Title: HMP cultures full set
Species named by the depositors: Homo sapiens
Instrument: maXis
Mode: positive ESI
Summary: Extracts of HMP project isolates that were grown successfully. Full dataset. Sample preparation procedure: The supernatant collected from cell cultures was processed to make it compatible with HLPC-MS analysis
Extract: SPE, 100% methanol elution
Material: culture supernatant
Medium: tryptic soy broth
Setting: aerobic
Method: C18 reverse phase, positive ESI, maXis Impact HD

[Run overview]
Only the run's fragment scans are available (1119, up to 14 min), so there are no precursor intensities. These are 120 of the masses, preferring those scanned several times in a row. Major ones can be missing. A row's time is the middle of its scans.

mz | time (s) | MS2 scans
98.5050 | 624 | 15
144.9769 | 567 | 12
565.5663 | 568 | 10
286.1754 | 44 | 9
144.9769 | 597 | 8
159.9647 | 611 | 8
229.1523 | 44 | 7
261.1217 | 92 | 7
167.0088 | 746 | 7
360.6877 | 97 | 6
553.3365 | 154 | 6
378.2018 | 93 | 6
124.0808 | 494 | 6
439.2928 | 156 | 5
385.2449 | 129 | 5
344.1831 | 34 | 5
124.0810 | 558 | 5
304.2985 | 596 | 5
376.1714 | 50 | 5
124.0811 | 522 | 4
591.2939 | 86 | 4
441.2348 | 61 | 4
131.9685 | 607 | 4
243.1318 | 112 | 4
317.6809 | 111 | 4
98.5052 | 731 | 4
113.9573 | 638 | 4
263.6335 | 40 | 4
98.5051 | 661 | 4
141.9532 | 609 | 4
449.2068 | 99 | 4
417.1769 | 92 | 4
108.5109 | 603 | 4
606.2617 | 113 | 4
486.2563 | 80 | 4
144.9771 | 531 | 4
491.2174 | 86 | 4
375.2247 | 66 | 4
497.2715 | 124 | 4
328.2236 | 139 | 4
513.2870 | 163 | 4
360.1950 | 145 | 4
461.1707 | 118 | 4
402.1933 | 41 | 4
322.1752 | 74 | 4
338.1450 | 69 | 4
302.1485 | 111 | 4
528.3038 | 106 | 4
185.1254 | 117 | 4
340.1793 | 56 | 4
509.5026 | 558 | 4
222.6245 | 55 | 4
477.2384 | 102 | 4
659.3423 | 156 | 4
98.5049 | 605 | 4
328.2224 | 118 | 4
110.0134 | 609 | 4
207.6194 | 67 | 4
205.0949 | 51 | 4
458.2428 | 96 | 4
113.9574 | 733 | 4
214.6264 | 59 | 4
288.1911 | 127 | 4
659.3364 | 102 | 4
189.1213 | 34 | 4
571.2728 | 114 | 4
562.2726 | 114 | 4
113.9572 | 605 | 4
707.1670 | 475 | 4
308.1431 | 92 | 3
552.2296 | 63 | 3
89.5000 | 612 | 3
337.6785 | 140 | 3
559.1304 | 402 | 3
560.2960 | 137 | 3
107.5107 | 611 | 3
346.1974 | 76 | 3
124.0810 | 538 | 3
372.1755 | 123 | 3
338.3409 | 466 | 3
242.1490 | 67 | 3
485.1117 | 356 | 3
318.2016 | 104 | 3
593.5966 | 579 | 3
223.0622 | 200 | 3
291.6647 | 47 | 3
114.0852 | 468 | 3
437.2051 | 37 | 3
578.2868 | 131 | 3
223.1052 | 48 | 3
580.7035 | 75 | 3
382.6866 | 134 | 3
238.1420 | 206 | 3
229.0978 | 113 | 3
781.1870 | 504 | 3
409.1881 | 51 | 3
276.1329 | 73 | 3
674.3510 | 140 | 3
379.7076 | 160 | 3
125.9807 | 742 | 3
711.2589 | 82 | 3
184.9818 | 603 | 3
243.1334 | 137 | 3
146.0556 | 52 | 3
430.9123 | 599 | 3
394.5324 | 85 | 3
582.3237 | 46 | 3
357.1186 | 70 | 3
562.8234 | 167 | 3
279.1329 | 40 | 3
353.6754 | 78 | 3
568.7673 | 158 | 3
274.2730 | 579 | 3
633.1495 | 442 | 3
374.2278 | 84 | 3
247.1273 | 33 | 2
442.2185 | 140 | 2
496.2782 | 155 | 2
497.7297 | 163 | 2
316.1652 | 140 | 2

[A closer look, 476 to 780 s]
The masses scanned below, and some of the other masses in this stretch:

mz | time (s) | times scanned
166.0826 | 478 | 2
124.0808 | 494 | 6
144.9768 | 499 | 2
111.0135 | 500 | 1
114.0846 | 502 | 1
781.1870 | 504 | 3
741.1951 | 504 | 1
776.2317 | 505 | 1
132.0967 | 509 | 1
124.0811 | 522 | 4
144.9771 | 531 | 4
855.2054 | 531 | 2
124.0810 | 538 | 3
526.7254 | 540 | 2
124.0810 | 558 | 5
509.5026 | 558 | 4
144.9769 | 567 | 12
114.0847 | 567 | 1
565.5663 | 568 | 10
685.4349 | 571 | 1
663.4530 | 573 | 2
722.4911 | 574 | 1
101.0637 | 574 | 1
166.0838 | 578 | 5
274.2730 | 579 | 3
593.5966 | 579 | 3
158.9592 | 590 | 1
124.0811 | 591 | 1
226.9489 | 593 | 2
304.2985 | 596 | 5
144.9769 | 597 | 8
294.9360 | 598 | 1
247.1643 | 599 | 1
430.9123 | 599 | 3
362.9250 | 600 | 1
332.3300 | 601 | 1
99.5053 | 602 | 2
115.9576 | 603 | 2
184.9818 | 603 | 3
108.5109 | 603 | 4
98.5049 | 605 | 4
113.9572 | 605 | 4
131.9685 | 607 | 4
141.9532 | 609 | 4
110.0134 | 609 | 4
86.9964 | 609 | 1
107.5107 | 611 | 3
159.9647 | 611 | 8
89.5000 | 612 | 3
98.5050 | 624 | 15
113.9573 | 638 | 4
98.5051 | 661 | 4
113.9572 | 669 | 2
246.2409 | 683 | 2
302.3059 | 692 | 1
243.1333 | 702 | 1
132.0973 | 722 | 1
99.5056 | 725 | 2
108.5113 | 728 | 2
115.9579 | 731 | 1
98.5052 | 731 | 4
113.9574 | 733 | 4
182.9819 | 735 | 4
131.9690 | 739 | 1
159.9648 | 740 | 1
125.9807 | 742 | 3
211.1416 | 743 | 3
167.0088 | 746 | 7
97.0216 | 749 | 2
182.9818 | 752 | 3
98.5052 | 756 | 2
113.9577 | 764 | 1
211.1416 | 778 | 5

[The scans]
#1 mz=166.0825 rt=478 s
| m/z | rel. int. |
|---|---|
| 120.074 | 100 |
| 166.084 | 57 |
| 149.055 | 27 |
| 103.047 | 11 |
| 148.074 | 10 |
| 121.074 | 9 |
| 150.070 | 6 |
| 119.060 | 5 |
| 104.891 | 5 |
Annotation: Losses from the precursor: NH3 to 149.055. Small ions: 119.060 C7H7N2+.

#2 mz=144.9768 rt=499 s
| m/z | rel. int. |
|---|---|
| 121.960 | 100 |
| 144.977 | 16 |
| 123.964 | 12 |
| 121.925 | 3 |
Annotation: Reads as inorganic or metal-containing ion.

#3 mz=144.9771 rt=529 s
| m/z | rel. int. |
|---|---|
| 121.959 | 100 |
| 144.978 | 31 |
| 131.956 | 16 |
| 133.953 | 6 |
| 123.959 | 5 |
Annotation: Reads as inorganic or metal-containing ion. A better scan would help confirm this.

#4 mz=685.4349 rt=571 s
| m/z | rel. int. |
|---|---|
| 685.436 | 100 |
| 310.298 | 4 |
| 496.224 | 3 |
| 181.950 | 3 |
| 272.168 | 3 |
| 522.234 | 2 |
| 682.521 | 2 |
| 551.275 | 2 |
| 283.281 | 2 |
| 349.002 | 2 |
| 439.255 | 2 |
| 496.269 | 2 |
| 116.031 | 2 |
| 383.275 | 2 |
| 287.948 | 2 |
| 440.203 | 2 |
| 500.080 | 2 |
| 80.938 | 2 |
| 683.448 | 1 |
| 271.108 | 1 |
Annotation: Composition C42H63NaO4P+; not identified further. This ion alone may not settle the call.

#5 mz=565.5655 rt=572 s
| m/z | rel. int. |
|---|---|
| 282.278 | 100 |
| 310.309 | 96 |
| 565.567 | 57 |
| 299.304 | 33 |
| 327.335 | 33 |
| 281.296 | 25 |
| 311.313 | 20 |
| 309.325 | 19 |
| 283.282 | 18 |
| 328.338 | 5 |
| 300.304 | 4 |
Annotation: [M+H]+ of C36H72N2O2; probably N-[2-(hexadecanoylamino)ethyl]octadecanamide, CCCCCCCCCCCCCCCCCC(=O)NCCNC(=O)CCCCCCCCCCCCCCC or a near isomer. Class: Fatty Acyls.
Peak formulas, by exact mass:
281.296: C18H37N2+
282.278: C18H36NO+
299.304: C18H39N2O+
309.325: C20H41N2+
310.309: C20H40NO+
327.335: C20H43N2O+
565.567: precursor

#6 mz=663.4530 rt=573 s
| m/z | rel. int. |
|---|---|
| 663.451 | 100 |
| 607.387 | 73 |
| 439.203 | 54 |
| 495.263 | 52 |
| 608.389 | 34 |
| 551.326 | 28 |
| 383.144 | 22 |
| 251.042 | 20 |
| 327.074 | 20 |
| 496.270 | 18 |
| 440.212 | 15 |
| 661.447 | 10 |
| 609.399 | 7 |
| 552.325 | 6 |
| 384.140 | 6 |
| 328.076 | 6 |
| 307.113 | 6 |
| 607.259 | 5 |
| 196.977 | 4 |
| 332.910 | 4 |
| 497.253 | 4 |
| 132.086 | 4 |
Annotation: Tentatively Tris(2,4-di-tert-butylphenyl)phosphate, CC(C)(C)c1ccc(OP(=O)(Oc2ccc(C(C)(C)C)cc2C(C)(C)C)Oc2ccc(C(C)(C)C)cc2C(C)(C)C)c(C(C)(C)C)c1 or a related isomer (C42H63O4P, [M+H]+).
Candidates for C42H63O4P [M+H]+, with the chance of each:
Tris(2,4-di-tert-butylphenyl)phosphate, CC(C)(C)c1ccc(OP(=O)(Oc2ccc(C(C)(C)C)cc2C(C)(C)C)Oc2ccc(C(C)(C)C)cc2C(C)(C)C)c(C(C)(C)C)c1: 0.22
something else: 0.78
Peak formulas, by exact mass:
307.113: C23H15O+
439.203: C26H32O4P+
440.212: C26H33O4P+•
495.263: C30H40O4P+ (C12H24 lost)
496.270: C30H41O4P+•
551.326: C34H48O4P+ (C8H16 lost)
607.387: C38H56O4P+ (C4H8 lost)

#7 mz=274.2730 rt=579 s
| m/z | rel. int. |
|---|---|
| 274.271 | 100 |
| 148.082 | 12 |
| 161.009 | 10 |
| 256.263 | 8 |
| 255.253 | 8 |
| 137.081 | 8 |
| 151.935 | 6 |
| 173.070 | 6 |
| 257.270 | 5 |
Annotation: Tentative composition C16H36NO2+. A better scan would help confirm this.

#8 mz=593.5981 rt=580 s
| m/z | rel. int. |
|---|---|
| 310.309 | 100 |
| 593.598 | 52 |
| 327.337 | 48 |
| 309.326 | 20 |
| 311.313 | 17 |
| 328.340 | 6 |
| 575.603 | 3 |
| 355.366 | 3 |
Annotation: [M+H]+ of C38H76N2O2; probably CCCCCCCCCCCCCCCCCC(=O)NCCNC(=O)CCCCCCCCCCCCCCCCC or a near isomer. Class: Fatty Acyls.
Peak formulas, by exact mass:
309.326: C20H41N2+
310.309: C20H40NO+
327.337: C20H43N2O+
593.598: precursor

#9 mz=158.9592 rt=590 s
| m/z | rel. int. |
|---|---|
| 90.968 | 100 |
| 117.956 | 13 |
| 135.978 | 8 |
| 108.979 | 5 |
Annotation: Reads as inorganic or metal-containing ion. A better scan would help confirm this.

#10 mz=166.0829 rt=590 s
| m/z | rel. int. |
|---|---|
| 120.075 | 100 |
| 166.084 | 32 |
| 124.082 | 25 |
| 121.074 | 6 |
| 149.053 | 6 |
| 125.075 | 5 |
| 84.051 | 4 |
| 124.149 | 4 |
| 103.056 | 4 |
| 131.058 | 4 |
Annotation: Candidate ion formulas, none certain: C4H12N3O4+, score 0.54. Top candidate: [M+H]+ of C4H11N3O4.

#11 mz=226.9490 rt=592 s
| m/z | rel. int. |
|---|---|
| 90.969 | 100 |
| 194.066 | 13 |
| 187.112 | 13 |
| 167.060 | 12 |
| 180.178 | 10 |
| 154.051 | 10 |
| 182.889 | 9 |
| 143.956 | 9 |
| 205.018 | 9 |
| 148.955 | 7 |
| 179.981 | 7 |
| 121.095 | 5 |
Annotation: Tentative composition C5H7O4S3+. A better scan would help confirm this. Much of the strong signal is not assigned to this ion.

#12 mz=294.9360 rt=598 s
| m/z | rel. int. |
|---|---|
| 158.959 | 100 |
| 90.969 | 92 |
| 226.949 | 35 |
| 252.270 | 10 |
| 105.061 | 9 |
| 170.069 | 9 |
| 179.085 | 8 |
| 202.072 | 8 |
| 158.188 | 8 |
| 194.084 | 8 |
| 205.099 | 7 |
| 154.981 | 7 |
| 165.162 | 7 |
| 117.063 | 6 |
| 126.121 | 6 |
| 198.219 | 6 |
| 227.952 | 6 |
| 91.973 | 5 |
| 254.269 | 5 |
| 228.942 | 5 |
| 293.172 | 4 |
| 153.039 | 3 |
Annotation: Tentative composition C6H8NaO6S3+. This ion alone may not settle the call. Much of the strong signal is not assigned to this ion.

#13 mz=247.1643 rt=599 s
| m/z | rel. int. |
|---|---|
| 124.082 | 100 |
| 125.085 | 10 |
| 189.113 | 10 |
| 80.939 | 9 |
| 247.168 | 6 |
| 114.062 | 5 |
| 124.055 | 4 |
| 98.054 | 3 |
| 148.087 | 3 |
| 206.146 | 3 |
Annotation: Tentative composition C12H19N6+. A better scan would help confirm this. Much of the strong signal is not assigned to this ion.

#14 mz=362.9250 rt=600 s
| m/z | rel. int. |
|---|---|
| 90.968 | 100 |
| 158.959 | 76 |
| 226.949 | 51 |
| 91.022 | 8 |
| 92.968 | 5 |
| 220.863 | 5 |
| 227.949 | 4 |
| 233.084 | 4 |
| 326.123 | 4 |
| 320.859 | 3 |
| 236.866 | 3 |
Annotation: Reads as salt cluster ion. A better scan would help confirm this.

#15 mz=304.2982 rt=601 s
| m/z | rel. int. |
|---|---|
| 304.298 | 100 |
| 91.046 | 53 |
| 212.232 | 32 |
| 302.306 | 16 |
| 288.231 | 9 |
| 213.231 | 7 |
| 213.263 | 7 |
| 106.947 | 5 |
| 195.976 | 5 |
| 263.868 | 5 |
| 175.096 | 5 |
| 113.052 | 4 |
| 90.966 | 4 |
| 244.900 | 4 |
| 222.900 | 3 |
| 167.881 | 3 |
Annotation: Composition C21H38N+; not identified further. Much of the strong signal is not assigned to this ion.

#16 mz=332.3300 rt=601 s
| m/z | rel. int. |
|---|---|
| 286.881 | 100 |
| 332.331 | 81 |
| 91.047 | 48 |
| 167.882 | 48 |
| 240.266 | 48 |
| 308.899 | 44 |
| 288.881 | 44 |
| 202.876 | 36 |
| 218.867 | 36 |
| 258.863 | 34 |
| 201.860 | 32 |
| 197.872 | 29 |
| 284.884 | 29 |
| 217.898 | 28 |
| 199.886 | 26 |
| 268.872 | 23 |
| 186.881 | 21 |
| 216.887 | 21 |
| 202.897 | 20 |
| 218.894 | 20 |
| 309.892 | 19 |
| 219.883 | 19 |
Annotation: Tentative composition C23H42N+. A better scan would help confirm this. Much of the strong signal is not assigned to this ion.

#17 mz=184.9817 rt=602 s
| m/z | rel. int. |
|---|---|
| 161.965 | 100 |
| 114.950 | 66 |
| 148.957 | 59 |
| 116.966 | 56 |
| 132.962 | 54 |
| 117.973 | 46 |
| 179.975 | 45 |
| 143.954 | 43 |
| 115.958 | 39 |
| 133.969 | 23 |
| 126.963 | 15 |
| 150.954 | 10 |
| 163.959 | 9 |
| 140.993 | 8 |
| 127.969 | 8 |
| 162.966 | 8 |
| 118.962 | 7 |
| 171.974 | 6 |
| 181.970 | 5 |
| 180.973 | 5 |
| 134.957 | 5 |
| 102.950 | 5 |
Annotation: Reads as inorganic or metal-containing ion.

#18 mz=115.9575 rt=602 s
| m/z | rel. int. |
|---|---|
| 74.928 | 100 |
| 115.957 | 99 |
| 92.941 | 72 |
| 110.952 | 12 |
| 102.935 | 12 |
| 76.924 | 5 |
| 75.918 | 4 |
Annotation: Reads as inorganic or metal-containing ion.

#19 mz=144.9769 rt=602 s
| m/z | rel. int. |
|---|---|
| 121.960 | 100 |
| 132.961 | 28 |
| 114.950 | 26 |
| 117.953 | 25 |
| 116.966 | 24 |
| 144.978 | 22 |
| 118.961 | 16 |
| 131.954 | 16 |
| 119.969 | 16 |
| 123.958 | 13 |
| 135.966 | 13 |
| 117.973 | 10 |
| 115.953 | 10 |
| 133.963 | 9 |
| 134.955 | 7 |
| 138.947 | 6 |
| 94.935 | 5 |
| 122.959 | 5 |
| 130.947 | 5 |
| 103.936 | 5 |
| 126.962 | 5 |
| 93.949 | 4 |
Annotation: Reads as inorganic or metal-containing ion.

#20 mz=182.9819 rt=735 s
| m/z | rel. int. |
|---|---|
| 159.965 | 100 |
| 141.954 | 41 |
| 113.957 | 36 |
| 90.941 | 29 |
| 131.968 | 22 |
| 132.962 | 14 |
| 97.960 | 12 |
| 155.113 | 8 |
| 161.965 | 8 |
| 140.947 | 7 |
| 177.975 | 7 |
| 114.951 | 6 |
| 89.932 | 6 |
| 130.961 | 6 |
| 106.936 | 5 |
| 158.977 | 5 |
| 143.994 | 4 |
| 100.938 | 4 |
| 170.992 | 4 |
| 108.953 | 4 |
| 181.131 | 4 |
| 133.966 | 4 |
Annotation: Reads as inorganic or metal-containing ion.

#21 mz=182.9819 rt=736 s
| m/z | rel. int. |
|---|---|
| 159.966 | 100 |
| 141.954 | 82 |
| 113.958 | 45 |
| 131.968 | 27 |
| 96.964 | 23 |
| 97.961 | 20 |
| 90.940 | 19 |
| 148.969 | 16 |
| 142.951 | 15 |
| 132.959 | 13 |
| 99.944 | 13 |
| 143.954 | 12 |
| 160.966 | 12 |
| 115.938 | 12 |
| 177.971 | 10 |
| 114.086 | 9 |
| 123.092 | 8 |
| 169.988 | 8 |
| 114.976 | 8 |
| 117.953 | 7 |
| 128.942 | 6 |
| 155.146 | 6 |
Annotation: Reads as inorganic or metal-containing ion.

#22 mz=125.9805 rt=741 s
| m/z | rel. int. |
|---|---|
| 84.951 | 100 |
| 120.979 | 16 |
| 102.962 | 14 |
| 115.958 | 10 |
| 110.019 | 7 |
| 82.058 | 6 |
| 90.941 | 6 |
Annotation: Reads as inorganic or metal-containing ion.

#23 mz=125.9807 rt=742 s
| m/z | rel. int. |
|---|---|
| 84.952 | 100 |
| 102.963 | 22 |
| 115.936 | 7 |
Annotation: Reads as inorganic or metal-containing ion. A better scan would help confirm this.

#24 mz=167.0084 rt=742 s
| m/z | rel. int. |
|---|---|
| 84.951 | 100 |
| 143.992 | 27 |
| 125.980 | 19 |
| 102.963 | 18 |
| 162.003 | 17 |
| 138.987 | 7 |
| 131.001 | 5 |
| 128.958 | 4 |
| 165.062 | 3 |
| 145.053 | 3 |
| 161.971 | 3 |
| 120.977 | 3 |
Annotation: Reads as inorganic or metal-containing ion.

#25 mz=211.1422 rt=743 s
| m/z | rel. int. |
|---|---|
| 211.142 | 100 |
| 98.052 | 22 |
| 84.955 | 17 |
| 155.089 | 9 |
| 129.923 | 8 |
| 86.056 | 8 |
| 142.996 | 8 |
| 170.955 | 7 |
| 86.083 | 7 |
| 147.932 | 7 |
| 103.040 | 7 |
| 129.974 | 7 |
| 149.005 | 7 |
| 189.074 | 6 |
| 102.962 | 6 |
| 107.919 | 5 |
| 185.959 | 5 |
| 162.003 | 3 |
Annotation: Tentative composition C11H19N2O2+. A better scan would help confirm this.

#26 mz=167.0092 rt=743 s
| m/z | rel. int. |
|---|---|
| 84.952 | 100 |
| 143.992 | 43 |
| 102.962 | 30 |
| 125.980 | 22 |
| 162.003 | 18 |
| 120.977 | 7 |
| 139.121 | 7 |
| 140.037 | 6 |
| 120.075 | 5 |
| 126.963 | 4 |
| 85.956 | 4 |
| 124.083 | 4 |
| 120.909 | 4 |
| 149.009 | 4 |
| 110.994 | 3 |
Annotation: Reads as inorganic or metal-containing ion.

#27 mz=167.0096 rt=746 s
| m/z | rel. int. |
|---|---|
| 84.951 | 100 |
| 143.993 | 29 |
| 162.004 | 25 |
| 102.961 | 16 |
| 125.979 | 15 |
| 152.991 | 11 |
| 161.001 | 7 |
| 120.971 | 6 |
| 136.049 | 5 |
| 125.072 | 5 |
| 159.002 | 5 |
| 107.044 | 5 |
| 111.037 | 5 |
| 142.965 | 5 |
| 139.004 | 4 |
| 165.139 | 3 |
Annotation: Reads as inorganic or metal-containing ion.

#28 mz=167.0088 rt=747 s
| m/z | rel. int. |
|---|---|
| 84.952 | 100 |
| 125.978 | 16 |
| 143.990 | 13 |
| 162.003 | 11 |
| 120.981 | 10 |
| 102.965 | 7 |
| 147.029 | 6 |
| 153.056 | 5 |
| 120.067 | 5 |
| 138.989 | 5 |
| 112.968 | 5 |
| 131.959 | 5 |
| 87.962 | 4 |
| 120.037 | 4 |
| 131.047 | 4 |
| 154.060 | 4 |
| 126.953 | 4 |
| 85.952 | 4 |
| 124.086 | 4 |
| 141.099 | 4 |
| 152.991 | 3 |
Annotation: Reads as inorganic or metal-containing ion.

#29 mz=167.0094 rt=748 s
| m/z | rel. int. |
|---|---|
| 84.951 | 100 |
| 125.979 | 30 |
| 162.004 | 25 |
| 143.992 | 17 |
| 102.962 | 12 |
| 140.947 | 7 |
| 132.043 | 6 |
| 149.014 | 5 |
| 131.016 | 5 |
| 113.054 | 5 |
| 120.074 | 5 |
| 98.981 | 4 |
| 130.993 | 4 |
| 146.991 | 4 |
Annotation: Reads as inorganic or metal-containing ion.

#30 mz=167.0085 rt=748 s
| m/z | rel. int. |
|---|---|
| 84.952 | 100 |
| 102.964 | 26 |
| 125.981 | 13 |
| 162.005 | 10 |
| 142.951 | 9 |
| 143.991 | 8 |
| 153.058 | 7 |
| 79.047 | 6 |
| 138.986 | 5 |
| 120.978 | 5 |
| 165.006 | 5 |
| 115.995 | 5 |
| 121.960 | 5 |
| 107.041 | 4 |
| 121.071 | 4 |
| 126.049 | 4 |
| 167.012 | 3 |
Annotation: Reads as inorganic or metal-containing ion.

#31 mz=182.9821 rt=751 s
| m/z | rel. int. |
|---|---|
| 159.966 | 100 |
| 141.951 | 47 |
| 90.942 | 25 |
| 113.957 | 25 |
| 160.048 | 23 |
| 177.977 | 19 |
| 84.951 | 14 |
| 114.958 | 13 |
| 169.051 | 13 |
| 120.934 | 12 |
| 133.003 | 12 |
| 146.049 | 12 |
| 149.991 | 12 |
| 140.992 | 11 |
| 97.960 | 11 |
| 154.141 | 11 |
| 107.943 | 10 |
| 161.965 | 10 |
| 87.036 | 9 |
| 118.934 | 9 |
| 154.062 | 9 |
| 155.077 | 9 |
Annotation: Reads as inorganic or metal-containing ion. A better scan would help confirm this.

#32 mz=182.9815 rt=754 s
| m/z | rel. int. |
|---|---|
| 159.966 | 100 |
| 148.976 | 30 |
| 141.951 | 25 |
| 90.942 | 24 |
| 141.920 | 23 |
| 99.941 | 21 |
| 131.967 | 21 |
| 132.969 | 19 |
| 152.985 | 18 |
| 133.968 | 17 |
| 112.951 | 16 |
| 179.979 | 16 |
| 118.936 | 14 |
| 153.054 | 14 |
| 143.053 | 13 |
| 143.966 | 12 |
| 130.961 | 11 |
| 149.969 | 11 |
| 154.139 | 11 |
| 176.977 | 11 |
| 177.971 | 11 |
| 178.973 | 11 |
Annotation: Reads as inorganic or metal-containing ion. A better scan would help confirm this.

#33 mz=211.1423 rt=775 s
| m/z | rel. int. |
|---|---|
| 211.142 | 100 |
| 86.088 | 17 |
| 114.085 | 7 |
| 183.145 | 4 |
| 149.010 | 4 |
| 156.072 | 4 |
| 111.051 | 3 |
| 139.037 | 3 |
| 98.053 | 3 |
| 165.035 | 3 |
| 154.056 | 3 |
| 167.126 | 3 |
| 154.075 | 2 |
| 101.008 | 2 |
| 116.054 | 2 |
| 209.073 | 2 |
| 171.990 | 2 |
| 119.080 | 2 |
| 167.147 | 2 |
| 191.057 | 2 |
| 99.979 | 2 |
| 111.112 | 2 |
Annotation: Tentative composition C11H19N2O2+. A better scan would help confirm this.

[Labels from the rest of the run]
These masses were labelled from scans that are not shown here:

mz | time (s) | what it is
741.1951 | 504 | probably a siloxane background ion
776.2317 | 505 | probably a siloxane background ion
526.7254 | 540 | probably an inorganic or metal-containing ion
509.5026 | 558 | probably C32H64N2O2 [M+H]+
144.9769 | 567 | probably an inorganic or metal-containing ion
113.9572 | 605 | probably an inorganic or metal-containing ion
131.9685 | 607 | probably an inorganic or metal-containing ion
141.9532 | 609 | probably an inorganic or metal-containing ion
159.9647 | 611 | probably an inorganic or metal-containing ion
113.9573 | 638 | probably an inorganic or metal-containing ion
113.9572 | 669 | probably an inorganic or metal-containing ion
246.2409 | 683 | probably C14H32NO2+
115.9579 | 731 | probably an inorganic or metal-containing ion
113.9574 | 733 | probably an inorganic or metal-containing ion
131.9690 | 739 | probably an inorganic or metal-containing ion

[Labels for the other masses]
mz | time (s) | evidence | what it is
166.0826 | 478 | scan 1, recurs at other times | not assigned (perhaps background, or a peak's tail)
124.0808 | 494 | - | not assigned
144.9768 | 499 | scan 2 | probably an inorganic or metal-containing ion
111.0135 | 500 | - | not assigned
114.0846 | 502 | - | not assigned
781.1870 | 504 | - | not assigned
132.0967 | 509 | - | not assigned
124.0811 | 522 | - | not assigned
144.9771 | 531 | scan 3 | probably an inorganic or metal-containing ion
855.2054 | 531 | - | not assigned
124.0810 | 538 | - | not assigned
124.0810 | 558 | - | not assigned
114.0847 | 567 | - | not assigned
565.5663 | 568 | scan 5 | likely N-[2-(hexadecanoylamino)ethyl]octadecanamide or an isomer, C36H72N2O2 [M+H]+, usually a lab contaminant
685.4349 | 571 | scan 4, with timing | probably [M+Na]+ of the molecule that gives 663.4530 (tentatively Tris(2,4-di-tert-butylphenyl)phosphate or an isomer), usually a lab contaminant
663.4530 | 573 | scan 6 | tentatively Tris(2,4-di-tert-butylphenyl)phosphate or an isomer, C42H63O4P [M+H]+, usually a lab contaminant
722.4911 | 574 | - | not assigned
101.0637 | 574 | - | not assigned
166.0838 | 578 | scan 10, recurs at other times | not assigned (perhaps background, or a peak's tail)
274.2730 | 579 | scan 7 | tentatively C16H36NO2+
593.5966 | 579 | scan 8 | likely CCCCCCCCCCCCCCCCCC(=O)NCCNC(=O)CCCCCCCCCCCCCCCCC or an isomer, C38H76N2O2 [M+H]+, usually a lab contaminant
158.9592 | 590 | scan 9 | probably an inorganic or metal-containing ion
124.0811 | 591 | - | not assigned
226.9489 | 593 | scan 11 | tentatively C5H7O4S3+ (the spectrum may be mixed)
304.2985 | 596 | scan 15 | probably C21H38N+ (the spectrum may be mixed)
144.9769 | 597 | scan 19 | probably an inorganic or metal-containing ion
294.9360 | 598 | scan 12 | tentatively C6H8NaO6S3+ (the spectrum may be mixed)
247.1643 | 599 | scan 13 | tentatively C12H19N6+ (the spectrum may be mixed)
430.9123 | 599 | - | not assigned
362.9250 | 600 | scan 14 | probably a salt cluster ion
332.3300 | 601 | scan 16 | tentatively C23H42N+ (the spectrum may be mixed)
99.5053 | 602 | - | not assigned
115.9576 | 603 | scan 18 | probably an inorganic or metal-containing ion
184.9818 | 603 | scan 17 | probably an inorganic or metal-containing ion
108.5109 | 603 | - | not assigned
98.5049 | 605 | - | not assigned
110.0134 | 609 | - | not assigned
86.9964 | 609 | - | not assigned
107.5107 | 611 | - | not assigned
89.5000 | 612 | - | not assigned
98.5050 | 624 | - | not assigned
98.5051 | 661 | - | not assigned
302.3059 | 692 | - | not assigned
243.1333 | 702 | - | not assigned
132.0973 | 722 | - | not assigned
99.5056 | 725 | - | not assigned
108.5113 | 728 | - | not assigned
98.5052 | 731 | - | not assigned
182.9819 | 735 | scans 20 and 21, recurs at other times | probably an inorganic or metal-containing ion (perhaps background, or a peak's tail)
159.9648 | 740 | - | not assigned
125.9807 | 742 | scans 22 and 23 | probably an inorganic or metal-containing ion
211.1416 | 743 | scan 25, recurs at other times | tentatively C11H19N2O2+ (perhaps background, or a peak's tail)
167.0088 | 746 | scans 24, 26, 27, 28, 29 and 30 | probably an inorganic or metal-containing ion
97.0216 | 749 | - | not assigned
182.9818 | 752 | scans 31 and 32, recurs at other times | probably an inorganic or metal-containing ion (perhaps background, or a peak's tail)
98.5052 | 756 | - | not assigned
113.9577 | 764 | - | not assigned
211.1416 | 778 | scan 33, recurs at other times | tentatively C11H19N2O2+ (perhaps background, or a peak's tail)

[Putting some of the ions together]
- At 573 s, 2 masses probably come from one molecule, tentatively Tris(2,4-di-tert-butylphenyl)phosphate or an isomer (C42H63O4P), usually a lab contaminant: 663.4530 [M+H]+ and 685.4349 [M+Na]+.